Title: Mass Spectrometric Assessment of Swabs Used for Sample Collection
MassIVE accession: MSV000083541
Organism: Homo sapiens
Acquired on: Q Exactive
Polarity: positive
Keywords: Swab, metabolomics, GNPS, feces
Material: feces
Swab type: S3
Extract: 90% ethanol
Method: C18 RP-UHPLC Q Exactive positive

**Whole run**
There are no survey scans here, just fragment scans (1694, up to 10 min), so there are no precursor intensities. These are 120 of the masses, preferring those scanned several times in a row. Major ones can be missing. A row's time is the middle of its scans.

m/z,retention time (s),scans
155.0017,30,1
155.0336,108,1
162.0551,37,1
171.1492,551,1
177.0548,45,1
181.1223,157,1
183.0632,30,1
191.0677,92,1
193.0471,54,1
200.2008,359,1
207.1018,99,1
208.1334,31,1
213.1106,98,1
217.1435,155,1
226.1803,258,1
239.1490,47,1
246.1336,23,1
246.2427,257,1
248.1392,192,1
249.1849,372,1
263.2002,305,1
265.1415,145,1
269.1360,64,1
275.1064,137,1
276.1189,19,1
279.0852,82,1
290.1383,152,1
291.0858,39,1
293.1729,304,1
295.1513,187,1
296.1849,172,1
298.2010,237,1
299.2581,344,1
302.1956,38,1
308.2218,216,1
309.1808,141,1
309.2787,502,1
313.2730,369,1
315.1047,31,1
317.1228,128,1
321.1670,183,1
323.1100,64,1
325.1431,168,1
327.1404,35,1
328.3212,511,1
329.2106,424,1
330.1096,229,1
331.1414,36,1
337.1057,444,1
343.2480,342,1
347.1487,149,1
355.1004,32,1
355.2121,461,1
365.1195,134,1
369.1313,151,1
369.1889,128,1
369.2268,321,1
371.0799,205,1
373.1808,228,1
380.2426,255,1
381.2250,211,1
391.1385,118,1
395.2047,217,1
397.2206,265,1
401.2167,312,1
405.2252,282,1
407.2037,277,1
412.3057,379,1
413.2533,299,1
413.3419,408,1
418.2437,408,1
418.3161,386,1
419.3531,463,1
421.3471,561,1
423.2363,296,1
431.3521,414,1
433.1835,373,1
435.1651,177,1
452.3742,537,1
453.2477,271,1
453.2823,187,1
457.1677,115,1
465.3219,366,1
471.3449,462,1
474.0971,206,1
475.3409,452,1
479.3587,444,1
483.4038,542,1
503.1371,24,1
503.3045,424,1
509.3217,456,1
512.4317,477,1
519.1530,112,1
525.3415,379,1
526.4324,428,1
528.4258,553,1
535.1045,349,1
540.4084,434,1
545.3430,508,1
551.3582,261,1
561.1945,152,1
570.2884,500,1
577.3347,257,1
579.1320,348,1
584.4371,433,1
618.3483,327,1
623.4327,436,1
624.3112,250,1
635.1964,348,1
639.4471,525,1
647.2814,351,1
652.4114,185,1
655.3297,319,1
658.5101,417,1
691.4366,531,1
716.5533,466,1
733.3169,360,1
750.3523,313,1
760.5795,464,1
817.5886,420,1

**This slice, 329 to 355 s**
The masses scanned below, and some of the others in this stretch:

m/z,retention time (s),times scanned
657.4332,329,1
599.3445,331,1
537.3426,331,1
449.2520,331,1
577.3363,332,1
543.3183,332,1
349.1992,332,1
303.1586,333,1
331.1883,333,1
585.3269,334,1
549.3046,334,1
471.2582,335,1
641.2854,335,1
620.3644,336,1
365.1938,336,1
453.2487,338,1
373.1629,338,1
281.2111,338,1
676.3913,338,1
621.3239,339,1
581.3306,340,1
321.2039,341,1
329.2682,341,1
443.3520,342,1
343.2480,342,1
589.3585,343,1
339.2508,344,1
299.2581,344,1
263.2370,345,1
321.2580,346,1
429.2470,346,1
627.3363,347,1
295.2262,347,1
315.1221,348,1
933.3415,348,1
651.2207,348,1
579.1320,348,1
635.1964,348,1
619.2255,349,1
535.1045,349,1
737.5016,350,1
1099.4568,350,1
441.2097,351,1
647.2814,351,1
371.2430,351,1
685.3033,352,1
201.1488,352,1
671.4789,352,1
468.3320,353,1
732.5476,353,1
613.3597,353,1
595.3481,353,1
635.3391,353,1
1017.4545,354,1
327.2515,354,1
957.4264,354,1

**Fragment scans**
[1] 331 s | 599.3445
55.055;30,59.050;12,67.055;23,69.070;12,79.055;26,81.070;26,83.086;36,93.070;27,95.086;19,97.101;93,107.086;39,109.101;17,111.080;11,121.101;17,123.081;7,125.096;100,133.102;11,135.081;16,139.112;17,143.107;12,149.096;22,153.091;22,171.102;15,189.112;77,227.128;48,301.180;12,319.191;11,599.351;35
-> Ion formula probably C31H51O11+. (p = 0.61).
Peak assignments:
- 55.055 = C4H7+
- 59.050 = C3H7O+
- 67.055 = C5H7+
- 69.070 = C5H9+
- 79.055 = C6H7+
- 81.070 = C6H9+
- 83.086 = C6H11+
- 93.070 = C7H9+
- 95.086 = C7H11+
- 97.101 = C7H13+
- 107.086 = C8H11+
- 109.101 = C8H13+
- 111.080 = C7H11O+
- 123.081 = C8H11O+
- 133.102 = C10H13+
- 135.081 = C9H11O+
- 139.112 = C9H15O+
- 143.107 = C8H15O2+
- 149.096 = C10H13O+
- 153.091 = C9H13O2+
- 171.102 = C9H15O3+
- 189.112 = C9H17O4+
- 227.128 = C12H19O4+
- 301.180 = C19H25O3+
- 319.191 = C19H27O4+

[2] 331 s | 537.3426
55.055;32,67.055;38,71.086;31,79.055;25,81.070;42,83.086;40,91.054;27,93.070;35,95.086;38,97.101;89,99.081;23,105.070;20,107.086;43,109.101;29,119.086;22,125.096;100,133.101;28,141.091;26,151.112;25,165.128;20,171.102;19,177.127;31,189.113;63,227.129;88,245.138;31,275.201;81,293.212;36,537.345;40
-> Ion formula probably C30H49O8+. Another ion of the same compound would help confirm this. (p = 0.66).
Peak assignments:
- 55.055 = C4H7+
- 67.055 = C5H7+
- 71.086 = C5H11+
- 79.055 = C6H7+
- 81.070 = C6H9+
- 83.086 = C6H11+
- 91.054 = C7H7+
- 93.070 = C7H9+
- 95.086 = C7H11+
- 97.101 = C7H13+
- 99.081 = C6H11O+
- 105.070 = C8H9+
- 107.086 = C8H11+
- 109.101 = C8H13+
- 119.086 = C9H11+
- 133.101 = C10H13+
- 141.091 = C8H13O2+
- 151.112 = C10H15O+
- 165.128 = C11H17O+
- 171.102 = C9H15O3+
- 177.127 = C12H17O+
- 189.113 = C9H17O4+
- 227.129 = C12H19O4+
- 245.138 = C12H21O5+
- 275.201 = C18H27O2+
- 293.212 = C18H29O3+
- 537.345 = C30H49O8+ (precursor)

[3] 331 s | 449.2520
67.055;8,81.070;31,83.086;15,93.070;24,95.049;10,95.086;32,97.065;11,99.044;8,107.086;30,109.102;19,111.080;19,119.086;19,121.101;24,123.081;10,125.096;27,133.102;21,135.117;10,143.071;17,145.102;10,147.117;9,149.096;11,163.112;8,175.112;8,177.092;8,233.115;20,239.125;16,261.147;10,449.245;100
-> Fragments with one fitting formula: 163.112 C11H15O+, 147.117 C11H15+, 145.102 C11H13+, 143.071 C7H11O3+, 135.117 C10H15+, 133.102 C10H13+, 123.081 C8H11O+, 119.086 C9H11+, 111.080 C7H11O+, 109.102 C8H13+, 107.086 C8H11+, 99.044 C5H7O2+, 97.065 C6H9O+, 95.086 C7H11+, 95.049 C6H7O+, 93.070 C7H9+, 83.086 C6H11+, 81.070 C6H9+, 67.055 C5H7+. Formula candidates: C23H38NaO7+, score 0.09.

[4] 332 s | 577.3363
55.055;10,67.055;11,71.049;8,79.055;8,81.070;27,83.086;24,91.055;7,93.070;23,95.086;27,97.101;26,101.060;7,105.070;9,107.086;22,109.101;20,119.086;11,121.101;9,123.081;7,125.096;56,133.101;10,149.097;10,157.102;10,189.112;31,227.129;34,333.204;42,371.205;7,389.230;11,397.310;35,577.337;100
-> Ion formula probably C32H49O9+. Another ion of the same compound would help confirm this. (p = 0.58).
Peak assignments:
- 55.055 = C4H7+
- 67.055 = C5H7+
- 71.049 = C4H7O+
- 79.055 = C6H7+
- 81.070 = C6H9+
- 83.086 = C6H11+
- 91.055 = C7H7+
- 93.070 = C7H9+
- 95.086 = C7H11+
- 97.101 = C7H13+
- 101.060 = C5H9O2+
- 105.070 = C8H9+
- 107.086 = C8H11+
- 109.101 = C8H13+
- 119.086 = C9H11+
- 123.081 = C8H11O+
- 133.101 = C10H13+
- 149.097 = C10H13O+
- 157.102 = C12H13+
- 189.112 = C9H17O4+
- 227.129 = C12H19O4+
- 371.205 = C19H31O7+
- 397.310 = C27H41O2+
- 577.337 = C32H49O9+ (precursor)

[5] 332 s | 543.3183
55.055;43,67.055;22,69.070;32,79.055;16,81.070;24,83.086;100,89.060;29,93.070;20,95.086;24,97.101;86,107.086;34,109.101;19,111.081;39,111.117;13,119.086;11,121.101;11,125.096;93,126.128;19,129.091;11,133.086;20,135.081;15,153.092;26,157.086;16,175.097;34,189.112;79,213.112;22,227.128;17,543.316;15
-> Ion formula probably C28H47O10+. This scan alone may not settle the call. (p = 0.65).
Peak assignments:
- 55.055 = C4H7+
- 67.055 = C5H7+
- 69.070 = C5H9+
- 79.055 = C6H7+
- 81.070 = C6H9+
- 83.086 = C6H11+
- 89.060 = C4H9O2+
- 93.070 = C7H9+
- 95.086 = C7H11+
- 97.101 = C7H13+
- 107.086 = C8H11+
- 109.101 = C8H13+
- 111.081 = C7H11O+
- 111.117 = C8H15+
- 119.086 = C9H11+
- 129.091 = C7H13O2+
- 133.086 = C6H13O3+
- 135.081 = C9H11O+
- 153.092 = C9H13O2+
- 157.086 = C8H13O3+
- 175.097 = C8H15O4+
- 189.112 = C9H17O4+
- 213.112 = C11H17O4+
- 227.128 = C12H19O4+
- 543.316 = C28H47O10+ (precursor)

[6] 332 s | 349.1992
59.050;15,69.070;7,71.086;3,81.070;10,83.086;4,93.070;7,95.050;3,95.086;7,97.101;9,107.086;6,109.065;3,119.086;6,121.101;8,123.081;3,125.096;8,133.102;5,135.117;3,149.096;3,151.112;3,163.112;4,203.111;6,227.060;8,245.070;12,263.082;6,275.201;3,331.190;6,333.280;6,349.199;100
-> Ion formula probably C18H30NaO5+. Another ion of the same compound would help confirm this. (p = 0.80).
Peak assignments:
- 59.050 = C3H7O+
- 69.070 = C5H9+
- 71.086 = C5H11+
- 81.070 = C6H9+
- 83.086 = C6H11+
- 93.070 = C7H9+
- 95.050 = C6H7O+
- 95.086 = C7H11+
- 97.101 = C7H13+
- 107.086 = C8H11+
- 109.065 = C7H9O+
- 119.086 = C9H11+
- 123.081 = C8H11O+
- 133.102 = C10H13+
- 135.117 = C10H15+
- 149.096 = C10H13O+
- 151.112 = C10H15O+
- 163.112 = C11H15O+
- 275.201 = C18H27O2+
- 349.199 = C18H30NaO5+ (precursor)

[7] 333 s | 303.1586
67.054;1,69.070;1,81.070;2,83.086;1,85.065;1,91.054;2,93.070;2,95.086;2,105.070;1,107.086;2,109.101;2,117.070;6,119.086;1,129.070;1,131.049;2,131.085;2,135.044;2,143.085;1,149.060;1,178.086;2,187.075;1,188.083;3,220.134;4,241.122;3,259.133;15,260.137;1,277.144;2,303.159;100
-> Ion formula probably C18H23O4+. Another ion of the same compound would help confirm this. (p = 0.57).
Peak assignments:
- 67.054 = C5H7+
- 69.070 = C5H9+
- 81.070 = C6H9+
- 83.086 = C6H11+
- 85.065 = C5H9O+
- 91.054 = C7H7+
- 93.070 = C7H9+
- 95.086 = C7H11+
- 105.070 = C8H9+
- 107.086 = C8H11+
- 109.101 = C8H13+
- 117.070 = C9H9+
- 119.086 = C9H11+
- 129.070 = C10H9+
- 131.049 = C9H7O+
- 131.085 = C10H11+
- 135.044 = C8H7O2+
- 143.085 = C11H11+
- 149.060 = C9H9O2+
- 187.075 = C12H11O2+
- 188.083 = C12H12O2+•
- 241.122 = C16H17O2+ (loss of C2H6O2)
- 259.133 = C16H19O3+ (loss of C2H4O)
- 277.144 = C16H21O4+ (loss of C2H2)
- 303.159 = C18H23O4+ (precursor)

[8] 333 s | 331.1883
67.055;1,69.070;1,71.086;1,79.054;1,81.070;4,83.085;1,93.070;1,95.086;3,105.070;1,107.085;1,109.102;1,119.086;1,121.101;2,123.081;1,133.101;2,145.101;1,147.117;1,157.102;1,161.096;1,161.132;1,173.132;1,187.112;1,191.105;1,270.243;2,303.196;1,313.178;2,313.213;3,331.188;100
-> Ion formula probably C18H28NaO4+. (p = 0.68).
Peak assignments:
- 67.055 = C5H7+
- 69.070 = C5H9+
- 71.086 = C5H11+
- 79.054 = C6H7+
- 81.070 = C6H9+
- 83.085 = C6H11+
- 93.070 = C7H9+
- 95.086 = C7H11+
- 105.070 = C8H9+
- 107.085 = C8H11+
- 109.102 = C8H13+
- 119.086 = C9H11+
- 123.081 = C8H11O+
- 133.101 = C10H13+
- 145.101 = C11H13+
- 147.117 = C11H15+
- 157.102 = C12H13+
- 161.096 = C11H13O+
- 161.132 = C12H17+
- 173.132 = C13H17+
- 187.112 = C13H15O+
- 191.105 = C10H16NaO2+
- 313.178 = C18H26NaO3+ (loss of H2O)
- 331.188 = C18H28NaO4+ (precursor)
Chance of each structure for C18H28O4 [M+Na]+:
- 5-O-Methylembelin, CCCCCCCCCCCC1=C(O)C(=O)C=C(OC)C1=O 0.11
- none of these 0.89

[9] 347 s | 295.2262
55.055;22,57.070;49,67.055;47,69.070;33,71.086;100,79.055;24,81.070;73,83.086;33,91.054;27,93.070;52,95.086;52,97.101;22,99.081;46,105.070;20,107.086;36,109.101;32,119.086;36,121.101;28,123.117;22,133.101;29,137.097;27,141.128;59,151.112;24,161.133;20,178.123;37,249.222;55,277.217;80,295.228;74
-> C18H31O3+; most likely C18H30O3 as [M+H]+. No structure assigned. (p = 0.94). Likely class: Fatty Acyls.
Peak assignments:
- 55.055 = C4H7+
- 57.070 = C4H9+
- 67.055 = C5H7+
- 69.070 = C5H9+
- 71.086 = C5H11+
- 79.055 = C6H7+
- 81.070 = C6H9+
- 83.086 = C6H11+
- 91.054 = C7H7+
- 93.070 = C7H9+
- 95.086 = C7H11+
- 97.101 = C7H13+
- 99.081 = C6H11O+
- 105.070 = C8H9+
- 107.086 = C8H11+
- 109.101 = C8H13+
- 119.086 = C9H11+
- 123.117 = C9H15+
- 133.101 = C10H13+
- 137.097 = C9H13O+
- 141.128 = C9H17O+
- 151.112 = C10H15O+
- 161.133 = C12H17+
- 249.222 = C17H29O+ (loss of CH2O2)
- 277.217 = C18H29O2+ (loss of H2O)
- 295.228 = C18H31O3+ (precursor)

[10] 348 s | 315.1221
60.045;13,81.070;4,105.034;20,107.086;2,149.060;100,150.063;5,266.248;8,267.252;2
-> [M+H]+ of C18H18O5; best candidate, uncertain: Diethylene glycol dibenzoate, O=C(OCCOCCOC(=O)c1ccccc1)c1ccccc1. (p = 0.58).
Peak assignments:
- 81.070 = C6H9+
- 105.034 = C7H5O+
- 149.060 = C9H9O2+
Chance of each structure for C18H18O5 [M+H]+:
- Diethylene glycol dibenzoate, O=C(OCCOCCOC(=O)c1ccccc1)c1ccccc1 0.58
- none of these 0.42

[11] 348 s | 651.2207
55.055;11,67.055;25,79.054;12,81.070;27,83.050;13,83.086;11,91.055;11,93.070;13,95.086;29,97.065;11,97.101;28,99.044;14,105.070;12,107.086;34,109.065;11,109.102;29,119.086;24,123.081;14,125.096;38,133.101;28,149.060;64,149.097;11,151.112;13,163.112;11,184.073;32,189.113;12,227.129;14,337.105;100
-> Comes out with scan 10, and together they fit one molecule, C18H18O5, as [M+H]+ there and [2M+Na]+ here. From this scan alone: Fragments with one fitting formula: 163.112 C11H15O+, 151.112 C10H15O+, 149.097 C10H13O+, 133.101 C10H13+, 123.081 C8H11O+, 119.086 C9H11+, 109.102 C8H13+, 109.065 C7H9O+, 107.086 C8H11+, 105.070 C8H9+, 99.044 C5H7O2+, 97.101 C7H13+, 95.086 C7H11+, 93.070 C7H9+, 91.055 C7H7+, 83.086 C6H11+, 83.050 C5H7O+, 81.070 C6H9+, 79.054 C6H7+, 67.055 C5H7+, 55.055 C4H7+. Formula candidates: C31H40O13P+, score 0.13.

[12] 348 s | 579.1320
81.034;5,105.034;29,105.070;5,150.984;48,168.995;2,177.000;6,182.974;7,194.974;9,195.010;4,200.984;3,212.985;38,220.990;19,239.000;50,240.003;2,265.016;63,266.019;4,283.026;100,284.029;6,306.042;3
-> Fragments with one fitting formula: 81.034 C5H5O+. Formula candidates: C30H27O10S+, score 0.15.

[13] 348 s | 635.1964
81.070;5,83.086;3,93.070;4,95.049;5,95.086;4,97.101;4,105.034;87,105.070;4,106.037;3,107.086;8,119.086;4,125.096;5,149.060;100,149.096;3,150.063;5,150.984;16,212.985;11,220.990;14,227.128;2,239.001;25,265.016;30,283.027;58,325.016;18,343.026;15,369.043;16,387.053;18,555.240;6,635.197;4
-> Fragments with one fitting formula: 107.086 C8H11+, 95.049 C6H7O+.

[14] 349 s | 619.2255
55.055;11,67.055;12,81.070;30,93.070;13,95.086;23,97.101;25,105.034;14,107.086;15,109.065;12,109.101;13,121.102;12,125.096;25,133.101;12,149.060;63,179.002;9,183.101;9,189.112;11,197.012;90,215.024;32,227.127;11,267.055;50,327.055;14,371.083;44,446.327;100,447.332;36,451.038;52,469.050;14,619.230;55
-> Fragments with one fitting formula: 133.101 C10H13+, 109.101 C8H13+, 109.065 C7H9O+, 107.086 C8H11+, 97.101 C7H13+, 95.086 C7H11+, 93.070 C7H9+, 81.070 C6H9+, 67.055 C5H7+, 55.055 C4H7+.

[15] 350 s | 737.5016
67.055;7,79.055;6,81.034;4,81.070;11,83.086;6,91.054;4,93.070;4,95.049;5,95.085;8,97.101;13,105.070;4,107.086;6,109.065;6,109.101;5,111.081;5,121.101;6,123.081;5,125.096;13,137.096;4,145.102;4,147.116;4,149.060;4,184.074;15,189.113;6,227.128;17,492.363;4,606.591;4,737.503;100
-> Fragments with one fitting formula: 147.116 C11H15+, 145.102 C11H13+, 123.081 C8H11O+, 111.081 C7H11O+, 109.101 C8H13+, 109.065 C7H9O+, 107.086 C8H11+, 105.070 C8H9+, 97.101 C7H13+, 95.085 C7H11+, 95.049 C6H7O+, 93.070 C7H9+, 91.054 C7H7+, 83.086 C6H11+, 81.070 C6H9+, 81.034 C5H5O+, 79.055 C6H7+, 67.055 C5H7+. Formula candidates: C45H69O8+, score 0.08.

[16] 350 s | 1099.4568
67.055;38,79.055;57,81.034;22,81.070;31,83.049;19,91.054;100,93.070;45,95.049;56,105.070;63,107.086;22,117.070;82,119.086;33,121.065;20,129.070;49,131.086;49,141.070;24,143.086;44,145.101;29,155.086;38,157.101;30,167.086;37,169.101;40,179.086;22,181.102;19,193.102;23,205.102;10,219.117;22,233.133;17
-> Fragments with one fitting formula: 169.101 C13H13+, 157.101 C12H13+, 155.086 C12H11+, 145.101 C11H13+, 143.086 C11H11+, 141.070 C11H9+, 131.086 C10H11+, 129.070 C10H9+, 121.065 C8H9O+, 119.086 C9H11+, 117.070 C9H9+, 107.086 C8H11+, 105.070 C8H9+, 95.049 C6H7O+, 93.070 C7H9+, 91.054 C7H7+, 83.049 C5H7O+, 81.070 C6H9+, 81.034 C5H5O+, 79.055 C6H7+, 67.055 C5H7+.

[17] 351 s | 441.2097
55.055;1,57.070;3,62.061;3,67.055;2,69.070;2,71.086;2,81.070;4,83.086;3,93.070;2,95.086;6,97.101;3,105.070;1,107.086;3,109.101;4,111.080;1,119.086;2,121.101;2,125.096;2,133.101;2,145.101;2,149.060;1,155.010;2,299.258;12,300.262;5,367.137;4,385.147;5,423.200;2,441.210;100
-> Neutral losses: H2O to 423.200, C4H8 to 385.147. Fragments with one fitting formula: 145.101 C11H13+, 133.101 C10H13+, 119.086 C9H11+, 111.080 C7H11O+, 109.101 C8H13+, 107.086 C8H11+, 105.070 C8H9+, 97.101 C7H13+, 95.086 C7H11+, 93.070 C7H9+, 83.086 C6H11+, 81.070 C6H9+, 71.086 C5H11+, 69.070 C5H9+, 67.055 C5H7+, 62.061 C2H8NO+, 57.070 C4H9+, 55.055 C4H7+.

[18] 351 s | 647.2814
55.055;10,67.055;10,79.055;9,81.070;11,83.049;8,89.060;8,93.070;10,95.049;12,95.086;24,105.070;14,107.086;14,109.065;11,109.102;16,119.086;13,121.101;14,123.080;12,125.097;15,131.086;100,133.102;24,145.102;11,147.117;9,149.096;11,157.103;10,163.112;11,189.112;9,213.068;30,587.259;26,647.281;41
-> Fragments with one fitting formula: 163.112 C11H15O+, 149.096 C10H13O+, 147.117 C11H15+, 145.102 C11H13+, 133.102 C10H13+, 131.086 C10H11+, 119.086 C9H11+, 109.102 C8H13+, 109.065 C7H9O+, 107.086 C8H11+, 105.070 C8H9+, 95.086 C7H11+, 95.049 C6H7O+, 93.070 C7H9+, 89.060 C4H9O2+, 83.049 C5H7O+, 81.070 C6H9+, 79.055 C6H7+, 67.055 C5H7+, 55.055 C4H7+.

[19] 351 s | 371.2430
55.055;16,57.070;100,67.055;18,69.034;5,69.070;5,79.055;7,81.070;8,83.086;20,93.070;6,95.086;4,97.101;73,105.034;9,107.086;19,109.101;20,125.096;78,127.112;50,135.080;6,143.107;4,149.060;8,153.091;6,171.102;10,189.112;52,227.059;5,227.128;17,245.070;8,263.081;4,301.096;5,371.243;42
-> Ion formula probably C20H35O6+. (p = 0.88).
Peak assignments:
- 55.055 = C4H7+
- 57.070 = C4H9+
- 67.055 = C5H7+
- 69.034 = C4H5O+
- 69.070 = C5H9+
- 79.055 = C6H7+
- 81.070 = C6H9+
- 83.086 = C6H11+
- 93.070 = C7H9+
- 97.101 = C7H13+
- 105.034 = C7H5O+
- 107.086 = C8H11+
- 109.101 = C8H13+
- 127.112 = C8H15O+
- 135.080 = C9H11O+
- 143.107 = C8H15O2+
- 149.060 = C9H9O2+
- 153.091 = C9H13O2+
- 171.102 = C9H15O3+
- 189.112 = C9H17O4+
- 227.128 = C12H19O4+
- 371.243 = C20H35O6+ (precursor)

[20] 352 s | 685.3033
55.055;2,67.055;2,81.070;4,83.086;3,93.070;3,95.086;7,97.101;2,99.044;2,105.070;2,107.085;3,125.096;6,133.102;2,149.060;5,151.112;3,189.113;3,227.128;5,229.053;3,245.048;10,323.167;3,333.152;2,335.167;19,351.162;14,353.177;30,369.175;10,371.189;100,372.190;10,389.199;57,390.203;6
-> Fragments with one fitting formula: 95.086 C7H11+.

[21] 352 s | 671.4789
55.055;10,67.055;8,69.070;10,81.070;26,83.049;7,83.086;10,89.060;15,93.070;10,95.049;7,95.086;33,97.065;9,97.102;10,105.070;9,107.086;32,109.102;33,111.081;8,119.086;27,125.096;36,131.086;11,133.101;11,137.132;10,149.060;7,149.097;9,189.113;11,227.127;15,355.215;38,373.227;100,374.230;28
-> Fragments with one fitting formula: 149.097 C10H13O+, 137.132 C10H17+, 133.101 C10H13+, 131.086 C10H11+, 119.086 C9H11+, 111.081 C7H11O+, 109.102 C8H13+, 107.086 C8H11+, 105.070 C8H9+, 97.102 C7H13+, 97.065 C6H9O+, 95.086 C7H11+, 95.049 C6H7O+, 93.070 C7H9+, 89.060 C4H9O2+, 83.086 C6H11+, 83.049 C5H7O+, 81.070 C6H9+, 69.070 C5H9+, 67.055 C5H7+, 55.055 C4H7+. Formula candidates: C43H63N2O4+, score 0.09.

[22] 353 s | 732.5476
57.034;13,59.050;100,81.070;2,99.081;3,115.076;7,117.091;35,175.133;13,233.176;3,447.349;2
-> C36H74O13, seen as [M+NH4]+; assigned to PPG (12), CC(O)COC(C)COC(C)COC(C)COC(C)COC(C)COC(C)COC(C)COC(C)COC(C)COC(C)COC(C)CO. (p = 0.95). Likely class: Organooxygen compounds.
Peak assignments:
- 57.034 = C3H5O+
- 59.050 = C3H7O+
- 115.076 = C6H11O2+
- 117.091 = C6H13O2+
- 175.133 = C9H19O3+
Chance of each structure for C36H74O13 [M+NH4]+:
- PPG (12), CC(O)COC(C)COC(C)COC(C)COC(C)COC(C)COC(C)COC(C)COC(C)COC(C)COC(C)COC(C)CO 0.95
- none of these 0.05

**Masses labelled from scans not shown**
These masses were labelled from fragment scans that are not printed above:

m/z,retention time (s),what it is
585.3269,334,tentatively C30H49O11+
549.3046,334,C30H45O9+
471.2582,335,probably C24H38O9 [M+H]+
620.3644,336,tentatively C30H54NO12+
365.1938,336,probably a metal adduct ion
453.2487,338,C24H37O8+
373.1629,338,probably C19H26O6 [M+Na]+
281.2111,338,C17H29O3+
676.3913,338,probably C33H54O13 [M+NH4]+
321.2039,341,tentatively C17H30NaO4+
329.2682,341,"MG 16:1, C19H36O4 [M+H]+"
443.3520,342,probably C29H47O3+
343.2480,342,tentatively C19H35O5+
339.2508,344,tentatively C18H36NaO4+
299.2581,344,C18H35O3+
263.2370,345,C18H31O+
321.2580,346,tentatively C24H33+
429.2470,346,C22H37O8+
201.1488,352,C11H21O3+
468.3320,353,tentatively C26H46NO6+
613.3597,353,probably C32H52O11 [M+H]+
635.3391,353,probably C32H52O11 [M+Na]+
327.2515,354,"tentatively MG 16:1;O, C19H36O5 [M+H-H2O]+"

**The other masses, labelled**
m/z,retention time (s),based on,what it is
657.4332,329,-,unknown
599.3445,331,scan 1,tentatively C31H51O11+
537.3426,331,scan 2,tentatively C30H49O8+
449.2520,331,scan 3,unknown
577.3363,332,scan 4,tentatively C32H49O9+
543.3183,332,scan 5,tentatively C28H47O10+
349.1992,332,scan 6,tentatively C18H30NaO5+
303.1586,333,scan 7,tentatively C18H23O4+
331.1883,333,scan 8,tentatively C18H28NaO4+
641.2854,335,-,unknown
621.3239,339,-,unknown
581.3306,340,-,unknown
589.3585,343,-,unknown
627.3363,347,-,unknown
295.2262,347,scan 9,probably C18H30O3 [M+H]+
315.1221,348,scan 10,"tentatively Diethylene glycol dibenzoate, C18H18O5 [M+H]+, usually a lab contaminant"
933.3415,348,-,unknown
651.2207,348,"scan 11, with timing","probably [2M+Na]+ of the molecule that gives 315.1221 (tentatively Diethylene glycol dibenzoate), usually a lab contaminant"
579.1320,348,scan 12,unknown
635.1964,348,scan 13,unknown
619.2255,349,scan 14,unknown
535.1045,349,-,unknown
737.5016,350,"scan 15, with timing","probably [M+Na]+ of the molecule that gives 732.5476 (PPG (12)), usually a lab contaminant"
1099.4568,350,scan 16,unknown
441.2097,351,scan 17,unknown
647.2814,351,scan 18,unknown
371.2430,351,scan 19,tentatively C20H35O6+
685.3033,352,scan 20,unknown
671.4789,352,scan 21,unknown
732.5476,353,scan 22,"PPG (12), C36H74O13 [M+NH4]+, usually a lab contaminant"
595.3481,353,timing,probably [M+H-H2O]+ of the molecule that gives 613.3597 (C32H52O11)
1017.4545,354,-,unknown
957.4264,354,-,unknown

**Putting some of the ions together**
- At 348 s, 2 masses probably come from one molecule, tentatively Diethylene glycol dibenzoate (C18H18O5), usually a lab contaminant: 315.1221 [M+H]+ and 651.2207 [2M+Na]+.
- At 353 s, 2 masses probably come from one molecule, PPG (12) (C36H74O13), usually a lab contaminant: 732.5476 [M+NH4]+ and 737.5016 [M+Na]+.
- At 353 s, 2 masses probably come from one molecule, C32H52O11: 613.3597 [M+H]+ and 595.3481 [M+H-H2O]+.